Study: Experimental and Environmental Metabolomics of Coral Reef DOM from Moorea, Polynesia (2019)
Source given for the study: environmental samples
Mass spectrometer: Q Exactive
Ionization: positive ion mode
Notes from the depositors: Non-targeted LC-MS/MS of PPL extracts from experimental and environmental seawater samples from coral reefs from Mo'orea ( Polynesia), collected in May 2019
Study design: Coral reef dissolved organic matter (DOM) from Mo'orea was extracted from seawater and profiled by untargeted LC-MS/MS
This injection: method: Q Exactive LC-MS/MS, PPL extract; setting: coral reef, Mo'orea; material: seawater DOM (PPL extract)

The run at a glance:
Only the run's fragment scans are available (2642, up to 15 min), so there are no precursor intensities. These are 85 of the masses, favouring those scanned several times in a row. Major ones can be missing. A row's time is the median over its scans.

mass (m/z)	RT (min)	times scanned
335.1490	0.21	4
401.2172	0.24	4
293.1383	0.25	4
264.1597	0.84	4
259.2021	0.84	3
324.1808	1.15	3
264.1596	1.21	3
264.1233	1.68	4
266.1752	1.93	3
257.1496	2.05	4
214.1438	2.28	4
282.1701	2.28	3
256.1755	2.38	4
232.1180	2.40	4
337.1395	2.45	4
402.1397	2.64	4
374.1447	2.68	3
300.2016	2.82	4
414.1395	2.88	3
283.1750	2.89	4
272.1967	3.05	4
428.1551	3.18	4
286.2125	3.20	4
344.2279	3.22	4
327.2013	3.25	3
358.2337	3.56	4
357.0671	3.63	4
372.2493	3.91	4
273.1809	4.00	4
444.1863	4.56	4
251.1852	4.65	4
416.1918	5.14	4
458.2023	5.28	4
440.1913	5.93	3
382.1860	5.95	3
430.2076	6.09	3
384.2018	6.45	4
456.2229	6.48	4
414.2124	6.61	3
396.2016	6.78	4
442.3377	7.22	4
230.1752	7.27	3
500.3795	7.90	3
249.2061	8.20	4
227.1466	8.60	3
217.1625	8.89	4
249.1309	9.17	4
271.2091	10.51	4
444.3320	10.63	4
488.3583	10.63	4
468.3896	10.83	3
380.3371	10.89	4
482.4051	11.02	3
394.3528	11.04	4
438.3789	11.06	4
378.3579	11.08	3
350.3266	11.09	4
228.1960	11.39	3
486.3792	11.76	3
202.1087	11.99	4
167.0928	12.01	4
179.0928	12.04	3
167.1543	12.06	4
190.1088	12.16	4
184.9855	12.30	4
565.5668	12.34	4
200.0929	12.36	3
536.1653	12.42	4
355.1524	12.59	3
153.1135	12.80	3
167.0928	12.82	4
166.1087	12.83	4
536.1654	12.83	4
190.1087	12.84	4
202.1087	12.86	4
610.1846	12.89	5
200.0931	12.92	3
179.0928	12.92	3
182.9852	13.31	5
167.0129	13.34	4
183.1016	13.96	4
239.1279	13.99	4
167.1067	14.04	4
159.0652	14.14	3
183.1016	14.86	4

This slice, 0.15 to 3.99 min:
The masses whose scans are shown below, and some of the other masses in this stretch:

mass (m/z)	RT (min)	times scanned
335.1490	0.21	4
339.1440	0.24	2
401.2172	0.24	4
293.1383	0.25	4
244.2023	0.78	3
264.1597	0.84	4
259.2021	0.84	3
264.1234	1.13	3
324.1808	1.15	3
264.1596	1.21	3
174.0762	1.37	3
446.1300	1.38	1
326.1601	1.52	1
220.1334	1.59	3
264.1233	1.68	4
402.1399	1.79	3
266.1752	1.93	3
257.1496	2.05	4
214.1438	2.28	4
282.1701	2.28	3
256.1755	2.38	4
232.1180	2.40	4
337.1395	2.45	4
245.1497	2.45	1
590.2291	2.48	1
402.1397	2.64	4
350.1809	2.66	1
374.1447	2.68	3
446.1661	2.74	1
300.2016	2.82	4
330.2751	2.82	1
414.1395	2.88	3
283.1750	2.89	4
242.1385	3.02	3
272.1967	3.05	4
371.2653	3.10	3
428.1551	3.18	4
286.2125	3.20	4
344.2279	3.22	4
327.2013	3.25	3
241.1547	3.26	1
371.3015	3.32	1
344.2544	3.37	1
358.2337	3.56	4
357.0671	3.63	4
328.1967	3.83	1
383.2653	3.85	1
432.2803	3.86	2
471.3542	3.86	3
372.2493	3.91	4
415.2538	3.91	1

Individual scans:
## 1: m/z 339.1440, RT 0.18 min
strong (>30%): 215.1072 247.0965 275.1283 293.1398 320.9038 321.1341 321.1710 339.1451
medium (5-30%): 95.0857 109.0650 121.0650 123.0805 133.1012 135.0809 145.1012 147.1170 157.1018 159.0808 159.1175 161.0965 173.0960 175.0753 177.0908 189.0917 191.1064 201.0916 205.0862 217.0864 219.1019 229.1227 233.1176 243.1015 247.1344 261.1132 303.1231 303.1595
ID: Ion C17H23O7+, likely [M+H]+ of C17H22O7; structure open. Confidence 0.88.
Assigned peaks:
  339.1451 C17H23O7+ precursor
  321.1341 C17H21O6+
  303.1231 C17H19O5+
  275.1283 C16H19O4+
  261.1132 C15H17O4+
  247.0965 C14H15O4+
  243.1015 C15H15O3+
  233.1176 C14H17O3+
  229.1227 C15H17O2+
  219.1019 C13H15O3+
  217.0864 C13H13O3+
  215.1072 C14H15O2+
  205.0862 C12H13O3+
  201.0916 C13H13O2+
  191.1064 C12H15O2+
  189.0917 C12H13O2+
  177.0908 C11H13O2+
  175.0753 C11H11O2+
  173.0960 C12H13O+
  161.0965 C11H13O+
  159.1175 C12H15+
  159.0808 C11H11O+
  157.1018 C12H13+
  147.1170 C11H15+
  145.1012 C11H13+
  135.0809 C9H11O+
  133.1012 C10H13+
  123.0805 C8H11O+
  121.0650 C8H9O+
  109.0650 C7H9O+
  95.0857 C7H11+

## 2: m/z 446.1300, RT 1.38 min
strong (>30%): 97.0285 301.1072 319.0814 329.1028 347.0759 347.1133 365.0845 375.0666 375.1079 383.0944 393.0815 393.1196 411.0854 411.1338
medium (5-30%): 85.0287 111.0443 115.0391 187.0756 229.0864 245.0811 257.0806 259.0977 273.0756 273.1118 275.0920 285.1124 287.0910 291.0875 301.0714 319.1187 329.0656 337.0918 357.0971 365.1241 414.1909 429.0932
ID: Ion formula probably C18H24NO12+.

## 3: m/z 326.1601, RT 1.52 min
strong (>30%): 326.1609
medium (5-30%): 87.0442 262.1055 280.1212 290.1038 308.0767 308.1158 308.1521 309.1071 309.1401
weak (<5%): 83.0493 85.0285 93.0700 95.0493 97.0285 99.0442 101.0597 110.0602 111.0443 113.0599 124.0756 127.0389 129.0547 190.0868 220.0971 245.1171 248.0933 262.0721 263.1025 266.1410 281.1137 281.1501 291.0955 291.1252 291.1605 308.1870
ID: Ion formula probably C16H24NO6+.

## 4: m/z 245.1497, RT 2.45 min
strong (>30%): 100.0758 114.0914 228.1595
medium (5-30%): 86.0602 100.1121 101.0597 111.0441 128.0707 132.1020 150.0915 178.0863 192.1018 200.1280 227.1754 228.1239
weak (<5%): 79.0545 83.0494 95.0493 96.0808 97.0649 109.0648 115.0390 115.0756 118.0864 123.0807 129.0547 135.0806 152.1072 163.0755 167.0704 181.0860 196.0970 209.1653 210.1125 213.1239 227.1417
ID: Ion C11H21N2O4+, likely [M+H]+ of C11H20N2O4; structure open. Confidence 0.73.
Assigned peaks:
  228.1239 C11H18NO4+
  210.1125 C11H16NO3+
  200.1280 C10H18NO3+
  196.0970 C10H14NO3+
  192.1018 C11H14NO2+
  178.0863 C10H12NO2+
  150.0915 C9H12NO+
  132.1020 C6H14NO2+
  128.0707 C6H10NO2+
  114.0914 C6H12NO+
  111.0441 C6H7O2+
  101.0597 C5H9O2+
  100.1121 C6H14N+
  100.0758 C5H10NO+
  86.0602 C4H8NO+

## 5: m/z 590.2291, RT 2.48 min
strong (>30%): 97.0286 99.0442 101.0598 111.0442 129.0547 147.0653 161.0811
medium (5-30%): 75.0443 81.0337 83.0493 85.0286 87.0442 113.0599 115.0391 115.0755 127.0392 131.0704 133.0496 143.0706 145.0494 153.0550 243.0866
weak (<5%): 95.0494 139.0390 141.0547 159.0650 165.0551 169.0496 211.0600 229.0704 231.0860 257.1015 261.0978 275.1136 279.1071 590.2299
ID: Ion formula probably C22H40NO17+. Confidence 0.75.
Assigned peaks:
  590.2299 C22H40NO17+ precursor
  275.1136 C12H19O7+
  257.1015 C12H17O6+
  243.0866 C11H15O6+
  231.0860 C10H15O6+
  229.0704 C10H13O6+
  211.0600 C10H11O5+
  169.0496 C8H9O4+
  161.0811 C7H13O4+
  159.0650 C7H11O4+
  153.0550 C8H9O3+
  147.0653 C6H11O4+
  145.0494 C6H9O4+
  143.0706 C7H11O3+
  141.0547 C7H9O3+
  139.0390 C7H7O3+
  133.0496 C5H9O4+
  131.0704 C6H11O3+
  129.0547 C6H9O3+
  127.0392 C6H7O3+
  115.0755 C6H11O2+
  115.0391 C5H7O3+
  113.0599 C6H9O2+
  111.0442 C6H7O2+
  101.0598 C5H9O2+
  99.0442 C5H7O2+
  97.0286 C5H5O2+
  87.0442 C4H7O2+
  85.0286 C4H5O2+
  83.0493 C5H7O+
  81.0337 C5H5O+
  75.0443 C3H7O2+

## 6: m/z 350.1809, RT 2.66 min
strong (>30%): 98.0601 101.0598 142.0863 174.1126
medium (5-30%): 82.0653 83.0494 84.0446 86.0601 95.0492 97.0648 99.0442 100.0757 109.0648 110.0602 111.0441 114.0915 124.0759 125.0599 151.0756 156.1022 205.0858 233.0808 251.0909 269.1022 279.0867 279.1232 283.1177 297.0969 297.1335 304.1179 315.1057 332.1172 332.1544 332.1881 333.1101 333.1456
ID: Tentative formulas, best first: C15H28NO8+ 0.59. Under C15H28NO8+: assigned product ions: 297.1335 C15H21O6+, 283.1177 C14H19O6+, 279.1232 C15H19O5+, 269.1022 C13H17O6+, 251.0909 C13H15O5+, 233.0808 C13H13O4+, 205.0858 C12H13O3+, 174.1126 C8H16NO3+, 156.1022 C8H14NO2+, 151.0756 C9H11O2+, 125.0599 C7H9O2+, 111.0441 C6H7O2+, 109.0648 C7H9O+, 101.0598 C5H9O2+, 99.0442 C5H7O2+, 97.0648 C6H9O+, 95.0492 C6H7O+, 83.0494 C5H7O+.

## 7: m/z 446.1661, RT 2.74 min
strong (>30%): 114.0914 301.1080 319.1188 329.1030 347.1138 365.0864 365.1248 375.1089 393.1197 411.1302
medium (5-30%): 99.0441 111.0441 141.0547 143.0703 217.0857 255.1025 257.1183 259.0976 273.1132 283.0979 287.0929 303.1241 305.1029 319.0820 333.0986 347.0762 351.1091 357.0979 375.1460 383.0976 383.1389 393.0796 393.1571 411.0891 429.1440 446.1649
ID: Composition C19H28NO11+; not identified further. Confidence 0.99.
Assigned peaks:
  446.1649 C19H28NO11+ precursor
  411.1302 C19H23O10+
  383.0976 C17H19O10+
  375.1089 C19H19O8+
  365.0864 C17H17O9+
  357.0979 C19H17O7+
  347.1138 C18H19O7+
  347.0762 C17H15O8+
  329.1030 C18H17O6+
  319.1188 C17H19O6+
  319.0820 C16H15O7+
  305.1029 C16H17O6+
  301.1080 C17H17O5+
  273.1132 C16H17O4+
  257.1183 C16H17O3+
  255.1025 C16H15O3+
  217.0857 C13H13O3+
  143.0703 C7H11O3+
  141.0547 C7H9O3+
  111.0441 C6H7O2+
  99.0441 C5H7O2+

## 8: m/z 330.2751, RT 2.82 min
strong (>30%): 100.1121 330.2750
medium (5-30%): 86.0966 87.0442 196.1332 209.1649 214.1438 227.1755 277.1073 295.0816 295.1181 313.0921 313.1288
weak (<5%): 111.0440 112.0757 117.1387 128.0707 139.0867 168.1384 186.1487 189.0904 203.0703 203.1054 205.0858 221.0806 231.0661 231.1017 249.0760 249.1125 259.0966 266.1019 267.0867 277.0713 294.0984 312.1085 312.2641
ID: Ion C17H36N3O3+, likely [M+H]+ of C17H35N3O3; structure open. Confidence 0.85.
Assigned peaks:
  330.2750 C17H36N3O3+ precursor
  312.2641 C17H34N3O2+
  227.1755 C12H23N2O2+
  214.1438 C11H20NO3+
  186.1487 C10H20NO2+
  168.1384 C10H18NO+
  139.0867 C7H11N2O+
  128.0707 C6H10NO2+
  117.1387 C6H17N2+
  112.0757 C6H10NO+
  111.0440 C6H7O2+
  100.1121 C6H14N+
  87.0442 C4H7O2+
  86.0966 C5H12N+

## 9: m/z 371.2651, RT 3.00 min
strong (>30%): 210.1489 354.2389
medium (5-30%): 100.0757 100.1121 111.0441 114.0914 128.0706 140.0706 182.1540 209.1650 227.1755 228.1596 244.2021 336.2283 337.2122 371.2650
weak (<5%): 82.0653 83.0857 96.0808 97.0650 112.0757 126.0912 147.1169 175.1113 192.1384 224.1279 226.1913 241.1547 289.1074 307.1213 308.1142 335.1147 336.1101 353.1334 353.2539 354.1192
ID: Likely N'-[6-[(6-amino-6-oxohexanoyl)amino]hexyl]hexanediamide, NC(=O)CCCCC(=O)NCCCCCCNC(=O)CCCCC(N)=O (C18H34N4O4, [M+H]+). Confidence 0.76.
Assigned peaks:
  371.2650 C18H35N4O4+ precursor
  354.2389 C18H32N3O4+
  336.2283 C18H30N3O3+
  244.2021 C12H26N3O2+ (piece *NCCCCCCNC(=O)CCCCC(N)=O)
  241.1547 C12H21N2O3+
  228.1596 C12H22NO3+
  227.1755 C12H23N2O2+ (piece *CCCCCCNC(=O)CCCCC(N)=O)
  210.1489 C12H20NO2+
  209.1650 C12H21N2O+
  182.1540 C11H20NO+
  140.0706 C7H10NO2+
  128.0706 C6H10NO2+ (piece *C(=O)CCCCC(N)=O)
  114.0914 C6H12NO+
  111.0441 C6H7O2+
  100.1121 C6H14N+
  100.0757 C5H10NO+ (piece *CCCCC(N)=O)
Structure candidates for C18H34N4O4 [M+H]+, most likely first:
  N'-[6-[(6-amino-6-oxohexanoyl)amino]hexyl]hexanediamide, NC(=O)CCCCC(=O)NCCCCCCNC(=O)CCCCC(N)=O 0.76
  not listed 0.24

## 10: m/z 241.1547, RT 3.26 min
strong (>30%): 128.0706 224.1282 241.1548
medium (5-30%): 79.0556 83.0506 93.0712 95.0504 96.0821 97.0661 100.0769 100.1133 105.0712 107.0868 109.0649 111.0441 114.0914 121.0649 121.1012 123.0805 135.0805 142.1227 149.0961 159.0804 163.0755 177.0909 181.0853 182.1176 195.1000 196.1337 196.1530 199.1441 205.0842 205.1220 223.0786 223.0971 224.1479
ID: Ion C12H21N2O3+, likely [M+H]+ of C12H20N2O3; structure open. Confidence 0.77.
Assigned peaks:
  241.1548 C12H21N2O3+ precursor
  224.1282 C12H18NO3+
  199.1441 C10H19N2O2+
  196.1337 C11H18NO2+
  182.1176 C10H16NO2+
  181.0853 C10H13O3+
  177.0909 C11H13O2+
  163.0755 C10H11O2+
  159.0804 C11H11O+
  149.0961 C10H13O+
  142.1227 C8H16NO+
  135.0805 C9H11O+
  128.0706 C6H10NO2+
  123.0805 C8H11O+
  121.1012 C9H13+
  121.0649 C8H9O+
  114.0914 C6H12NO+
  111.0441 C6H7O2+
  109.0649 C7H9O+

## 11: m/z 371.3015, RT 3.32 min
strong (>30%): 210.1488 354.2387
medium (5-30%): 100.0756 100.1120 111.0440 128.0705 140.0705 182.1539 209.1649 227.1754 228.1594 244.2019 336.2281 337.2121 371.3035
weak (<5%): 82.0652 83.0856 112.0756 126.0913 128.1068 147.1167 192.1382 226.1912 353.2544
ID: Ion C19H39N4O3+, likely [M+H]+ of C19H38N4O3; structure open. A better scan would help confirm this. Confidence 0.86.
Assigned peaks:
  371.3035 C19H39N4O3+ precursor
  244.2019 C12H26N3O2+
  228.1594 C12H22NO3+
  227.1754 C12H23N2O2+
  210.1488 C12H20NO2+
  209.1649 C12H21N2O+
  182.1539 C11H20NO+
  140.0705 C7H10NO2+
  128.0705 C6H10NO2+
  111.0440 C6H7O2+
  100.1120 C6H14N+
  100.0756 C5H10NO+
Structure candidates for C19H38N4O3 [M+H]+, most likely first:
  NCCCCCCNC(=O)CCCCC(=O)NCCCCCCNC=O (in silico) 0.14
  not listed 0.86

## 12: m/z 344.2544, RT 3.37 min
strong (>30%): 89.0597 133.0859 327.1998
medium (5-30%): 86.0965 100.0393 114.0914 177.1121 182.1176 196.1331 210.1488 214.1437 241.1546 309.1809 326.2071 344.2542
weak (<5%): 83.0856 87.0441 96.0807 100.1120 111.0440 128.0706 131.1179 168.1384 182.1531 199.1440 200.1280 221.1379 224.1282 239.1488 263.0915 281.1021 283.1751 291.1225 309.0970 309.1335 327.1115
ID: Ion C17H34N3O4+, likely [M+H]+ of C17H33N3O4; structure open. Confidence 0.89.
Assigned peaks:
  344.2542 C17H34N3O4+ precursor
  241.1546 C12H21N2O3+
  214.1437 C11H20NO3+
  210.1488 C12H20NO2+
  200.1280 C10H18NO3+
  196.1331 C11H18NO2+
  182.1176 C10H16NO2+
  128.0706 C6H10NO2+
  114.0914 C6H12NO+
  100.0393 C4H6NO2+
  86.0965 C5H12N+

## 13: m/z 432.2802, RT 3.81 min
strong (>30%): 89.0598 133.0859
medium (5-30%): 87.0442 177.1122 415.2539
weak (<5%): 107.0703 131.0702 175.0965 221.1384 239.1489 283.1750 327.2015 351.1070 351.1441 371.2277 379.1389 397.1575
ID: Likely Nonaethylene glycol, OCCOCCOCCOCCOCCOCCOCCOCCOCCO (C18H38O10, [M+NH4]+). Confidence 0.88. Likely class: Organooxygen compounds.
Assigned peaks:
  415.2539 C18H39O10+
  177.1122 C8H17O4+ (piece *CCOCCOCCOCCO)
  133.0859 C6H13O3+ (piece *CCOCCOCCO)
  89.0598 C4H9O2+ (piece *CCOCCO)
  87.0442 C4H7O2+
Structure candidates for C18H38O10 [M+NH4]+, most likely first:
  Nonaethylene glycol, OCCOCCOCCOCCOCCOCCOCCOCCOCCO 0.88
  not listed 0.12

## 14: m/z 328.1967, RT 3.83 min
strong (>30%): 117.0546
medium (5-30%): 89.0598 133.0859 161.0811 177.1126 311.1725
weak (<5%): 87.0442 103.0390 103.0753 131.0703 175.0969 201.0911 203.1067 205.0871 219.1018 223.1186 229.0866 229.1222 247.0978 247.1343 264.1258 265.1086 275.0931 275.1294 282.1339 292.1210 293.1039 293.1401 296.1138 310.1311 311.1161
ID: Tentatively COC(=O)COCCOCCOCCOCCOCCO or a related isomer (C13H26O8, [M+NH4]+). Confidence 0.52.
Assigned peaks:
  177.1126 C8H17O4+
  161.0811 C7H13O4+
  133.0859 C6H13O3+
  117.0546 C5H9O3+
  89.0598 C4H9O2+
  87.0442 C4H7O2+
Structure candidates for C13H26O8 [M+NH4]+, most likely first:
  COC(=O)COCCOCCOCCOCCOCCO 0.24
  not listed 0.76

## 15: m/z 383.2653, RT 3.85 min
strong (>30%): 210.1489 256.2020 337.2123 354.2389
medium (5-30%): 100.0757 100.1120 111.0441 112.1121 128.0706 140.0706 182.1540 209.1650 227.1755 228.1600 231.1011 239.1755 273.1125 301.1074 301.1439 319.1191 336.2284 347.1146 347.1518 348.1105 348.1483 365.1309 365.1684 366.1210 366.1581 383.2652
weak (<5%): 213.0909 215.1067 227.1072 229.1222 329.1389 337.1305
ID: Ion C19H35N4O4+, likely [M+H]+ of C19H34N4O4; structure open. Confidence 0.86.
Assigned peaks:
  383.2652 C19H35N4O4+ precursor
  354.2389 C18H32N3O4+
  337.2123 C18H29N2O4+
  336.2284 C18H30N3O3+
  256.2020 C13H26N3O2+
  239.1755 C13H23N2O2+
  228.1600 C12H22NO3+
  227.1755 C12H23N2O2+
  210.1489 C12H20NO2+
  209.1650 C12H21N2O+
  182.1540 C11H20NO+
  140.0706 C7H10NO2+
  128.0706 C6H10NO2+
  112.1121 C7H14N+
  111.0441 C6H7O2+
  100.1120 C6H14N+
  100.0757 C5H10NO+

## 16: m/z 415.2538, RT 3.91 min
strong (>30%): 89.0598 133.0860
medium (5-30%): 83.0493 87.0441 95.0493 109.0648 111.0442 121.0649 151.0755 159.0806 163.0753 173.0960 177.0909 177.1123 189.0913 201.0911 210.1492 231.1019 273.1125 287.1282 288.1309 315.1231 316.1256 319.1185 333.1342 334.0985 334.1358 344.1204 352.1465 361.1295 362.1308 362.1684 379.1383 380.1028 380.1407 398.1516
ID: Elutes with scan 13, and together they fit one molecule, C18H38O10, as [M+NH4]+ there and [M+H]+ here. Likely Nonaethylene glycol, OCCOCCOCCOCCOCCOCCOCCOCCOCCO (C18H38O10, [M+H]+). Confidence 0.84.
Assigned peaks:
  201.0911 C13H13O2+
  189.0913 C12H13O2+
  177.1123 C8H17O4+ (piece *CCOCCOCCOCCO)
  177.0909 C11H13O2+
  173.0960 C12H13O+
  163.0753 C10H11O2+
  159.0806 C11H11O+
  151.0755 C9H11O2+
  133.0860 C6H13O3+ (piece *CCOCCOCCO)
  121.0649 C8H9O+
  111.0442 C6H7O2+
  109.0648 C7H9O+
  95.0493 C6H7O+
  89.0598 C4H9O2+ (piece *CCOCCO)
  87.0441 C4H7O2+
  83.0493 C5H7O+
Structure candidates for C18H38O10 [M+H]+, most likely first:
  Nonaethylene glycol, OCCOCCOCCOCCOCCOCCOCCOCCOCCO 0.84
  not listed 0.16

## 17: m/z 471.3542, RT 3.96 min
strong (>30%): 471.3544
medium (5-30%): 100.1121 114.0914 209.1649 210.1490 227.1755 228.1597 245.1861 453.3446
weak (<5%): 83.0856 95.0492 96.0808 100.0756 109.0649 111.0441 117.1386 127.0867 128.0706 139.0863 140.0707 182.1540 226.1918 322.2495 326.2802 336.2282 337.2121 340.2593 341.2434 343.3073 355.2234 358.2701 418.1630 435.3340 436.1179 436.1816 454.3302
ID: Tentatively NCCCCCCNC(=O)CCCCC(=O)NCCCCCCNC(=O)CCCCC(=O)O or a related isomer (C24H46N4O5, [M+H]+). Confidence 0.52.
Assigned peaks:
  471.3544 C24H47N4O5+ precursor
  453.3446 C24H45N4O4+
  435.3340 C24H43N4O3+
  358.2701 C18H36N3O4+
  343.3073 C18H39N4O2+
  341.2434 C18H33N2O4+
  340.2593 C18H34N3O3+
  326.2802 C18H36N3O2+
  245.1861 C12H25N2O3+
  228.1597 C12H22NO3+
  227.1755 C12H23N2O2+
  226.1918 C12H24N3O+
  210.1490 C12H20NO2+
  209.1649 C12H21N2O+
  182.1540 C11H20NO+
  140.0707 C7H10NO2+
  128.0706 C6H10NO2+
  117.1386 C6H17N2+
  114.0914 C6H12NO+
  111.0441 C6H7O2+
  100.1121 C6H14N+
  96.0808 C6H10N+
  83.0856 C6H11+
Structure candidates for C24H46N4O5 [M+H]+, most likely first:
  NCCCCCCNC(=O)CCCCC(=O)NCCCCCCNC(=O)CCCCC(=O)O 0.40
  not listed 0.60

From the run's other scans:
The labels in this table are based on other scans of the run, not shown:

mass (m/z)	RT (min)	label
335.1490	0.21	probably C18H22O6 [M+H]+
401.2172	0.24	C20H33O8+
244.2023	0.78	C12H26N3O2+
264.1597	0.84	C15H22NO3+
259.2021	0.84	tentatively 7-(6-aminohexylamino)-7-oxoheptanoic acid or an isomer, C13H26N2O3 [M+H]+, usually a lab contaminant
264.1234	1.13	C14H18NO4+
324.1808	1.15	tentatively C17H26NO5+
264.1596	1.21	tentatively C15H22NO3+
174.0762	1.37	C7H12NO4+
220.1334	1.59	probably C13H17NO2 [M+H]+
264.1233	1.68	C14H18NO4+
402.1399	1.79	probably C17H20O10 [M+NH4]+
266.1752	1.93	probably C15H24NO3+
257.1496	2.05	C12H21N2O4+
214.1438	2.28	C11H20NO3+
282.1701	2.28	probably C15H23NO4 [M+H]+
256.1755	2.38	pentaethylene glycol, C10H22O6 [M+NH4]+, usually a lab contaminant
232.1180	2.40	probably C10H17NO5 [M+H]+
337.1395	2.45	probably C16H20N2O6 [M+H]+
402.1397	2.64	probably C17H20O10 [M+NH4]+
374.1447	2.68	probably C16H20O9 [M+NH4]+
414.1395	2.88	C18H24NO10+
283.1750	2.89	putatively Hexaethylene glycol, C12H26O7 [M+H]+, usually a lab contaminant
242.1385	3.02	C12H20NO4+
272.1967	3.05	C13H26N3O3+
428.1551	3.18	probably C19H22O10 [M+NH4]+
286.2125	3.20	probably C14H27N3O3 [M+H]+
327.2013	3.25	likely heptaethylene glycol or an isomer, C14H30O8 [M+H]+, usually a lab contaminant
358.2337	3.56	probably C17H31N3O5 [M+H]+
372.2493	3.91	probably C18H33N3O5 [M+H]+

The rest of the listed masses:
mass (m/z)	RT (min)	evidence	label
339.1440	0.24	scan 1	probably C17H22O7 [M+H]+
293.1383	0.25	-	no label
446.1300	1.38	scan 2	tentatively C18H24NO12+
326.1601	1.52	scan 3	tentatively C16H24NO6+
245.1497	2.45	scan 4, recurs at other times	probably C11H20N2O4 [M+H]+ (perhaps background, or a peak's tail)
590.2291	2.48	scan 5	tentatively C22H40NO17+
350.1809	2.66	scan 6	no label
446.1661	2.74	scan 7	C19H28NO11+
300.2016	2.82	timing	probably [M+NH4]+ of the molecule that gives 283.1750 (putatively Hexaethylene glycol), usually a lab contaminant
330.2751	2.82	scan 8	probably C17H35N3O3 [M+H]+
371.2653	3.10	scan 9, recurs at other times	likely N'-[6-[(6-amino-6-oxohexanoyl)amino]hexyl]hexanediamide, C18H34N4O4 [M+H]+, usually a lab contaminant (perhaps background, or a peak's tail)
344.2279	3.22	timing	probably [M+NH4]+ of the molecule that gives 327.2013 (likely heptaethylene glycol or an isomer), usually a lab contaminant
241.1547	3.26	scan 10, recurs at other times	probably C12H20N2O3 [M+H]+ (perhaps background, or a peak's tail)
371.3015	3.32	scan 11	probably C19H38N4O3 [M+H]+
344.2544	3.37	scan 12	probably C17H33N3O4 [M+H]+
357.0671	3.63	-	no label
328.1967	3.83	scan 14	tentatively COC(=O)COCCOCCOCCOCCOCCO or an isomer, C13H26O8 [M+NH4]+, usually a lab contaminant
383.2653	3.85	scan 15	probably C19H34N4O4 [M+H]+
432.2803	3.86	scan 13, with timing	probably [M+NH4]+ of the molecule that gives 415.2538 (likely Nonaethylene glycol), usually a lab contaminant
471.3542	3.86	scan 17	tentatively NCCCCCCNC(=O)CCCCC(=O)NCCCCCCNC(=O)CCCCC(=O)O or an isomer, C24H46N4O5 [M+H]+, usually a lab contaminant
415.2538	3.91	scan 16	likely Nonaethylene glycol, C18H38O10 [M+H]+, usually a lab contaminant

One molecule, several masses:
- At 2.89 min, 2 masses probably come from one molecule, putatively Hexaethylene glycol (C12H26O7), usually a lab contaminant: 283.1750 [M+H]+ and 300.2016 [M+NH4]+.
- At 3.25 min, 2 masses probably come from one molecule, likely heptaethylene glycol or an isomer (C14H30O8), usually a lab contaminant: 327.2013 [M+H]+ and 344.2279 [M+NH4]+.
- At 3.91 min, 2 masses probably come from one molecule, likely Nonaethylene glycol (C18H38O10), usually a lab contaminant: 415.2538 [M+H]+ and 432.2803 [M+NH4]+.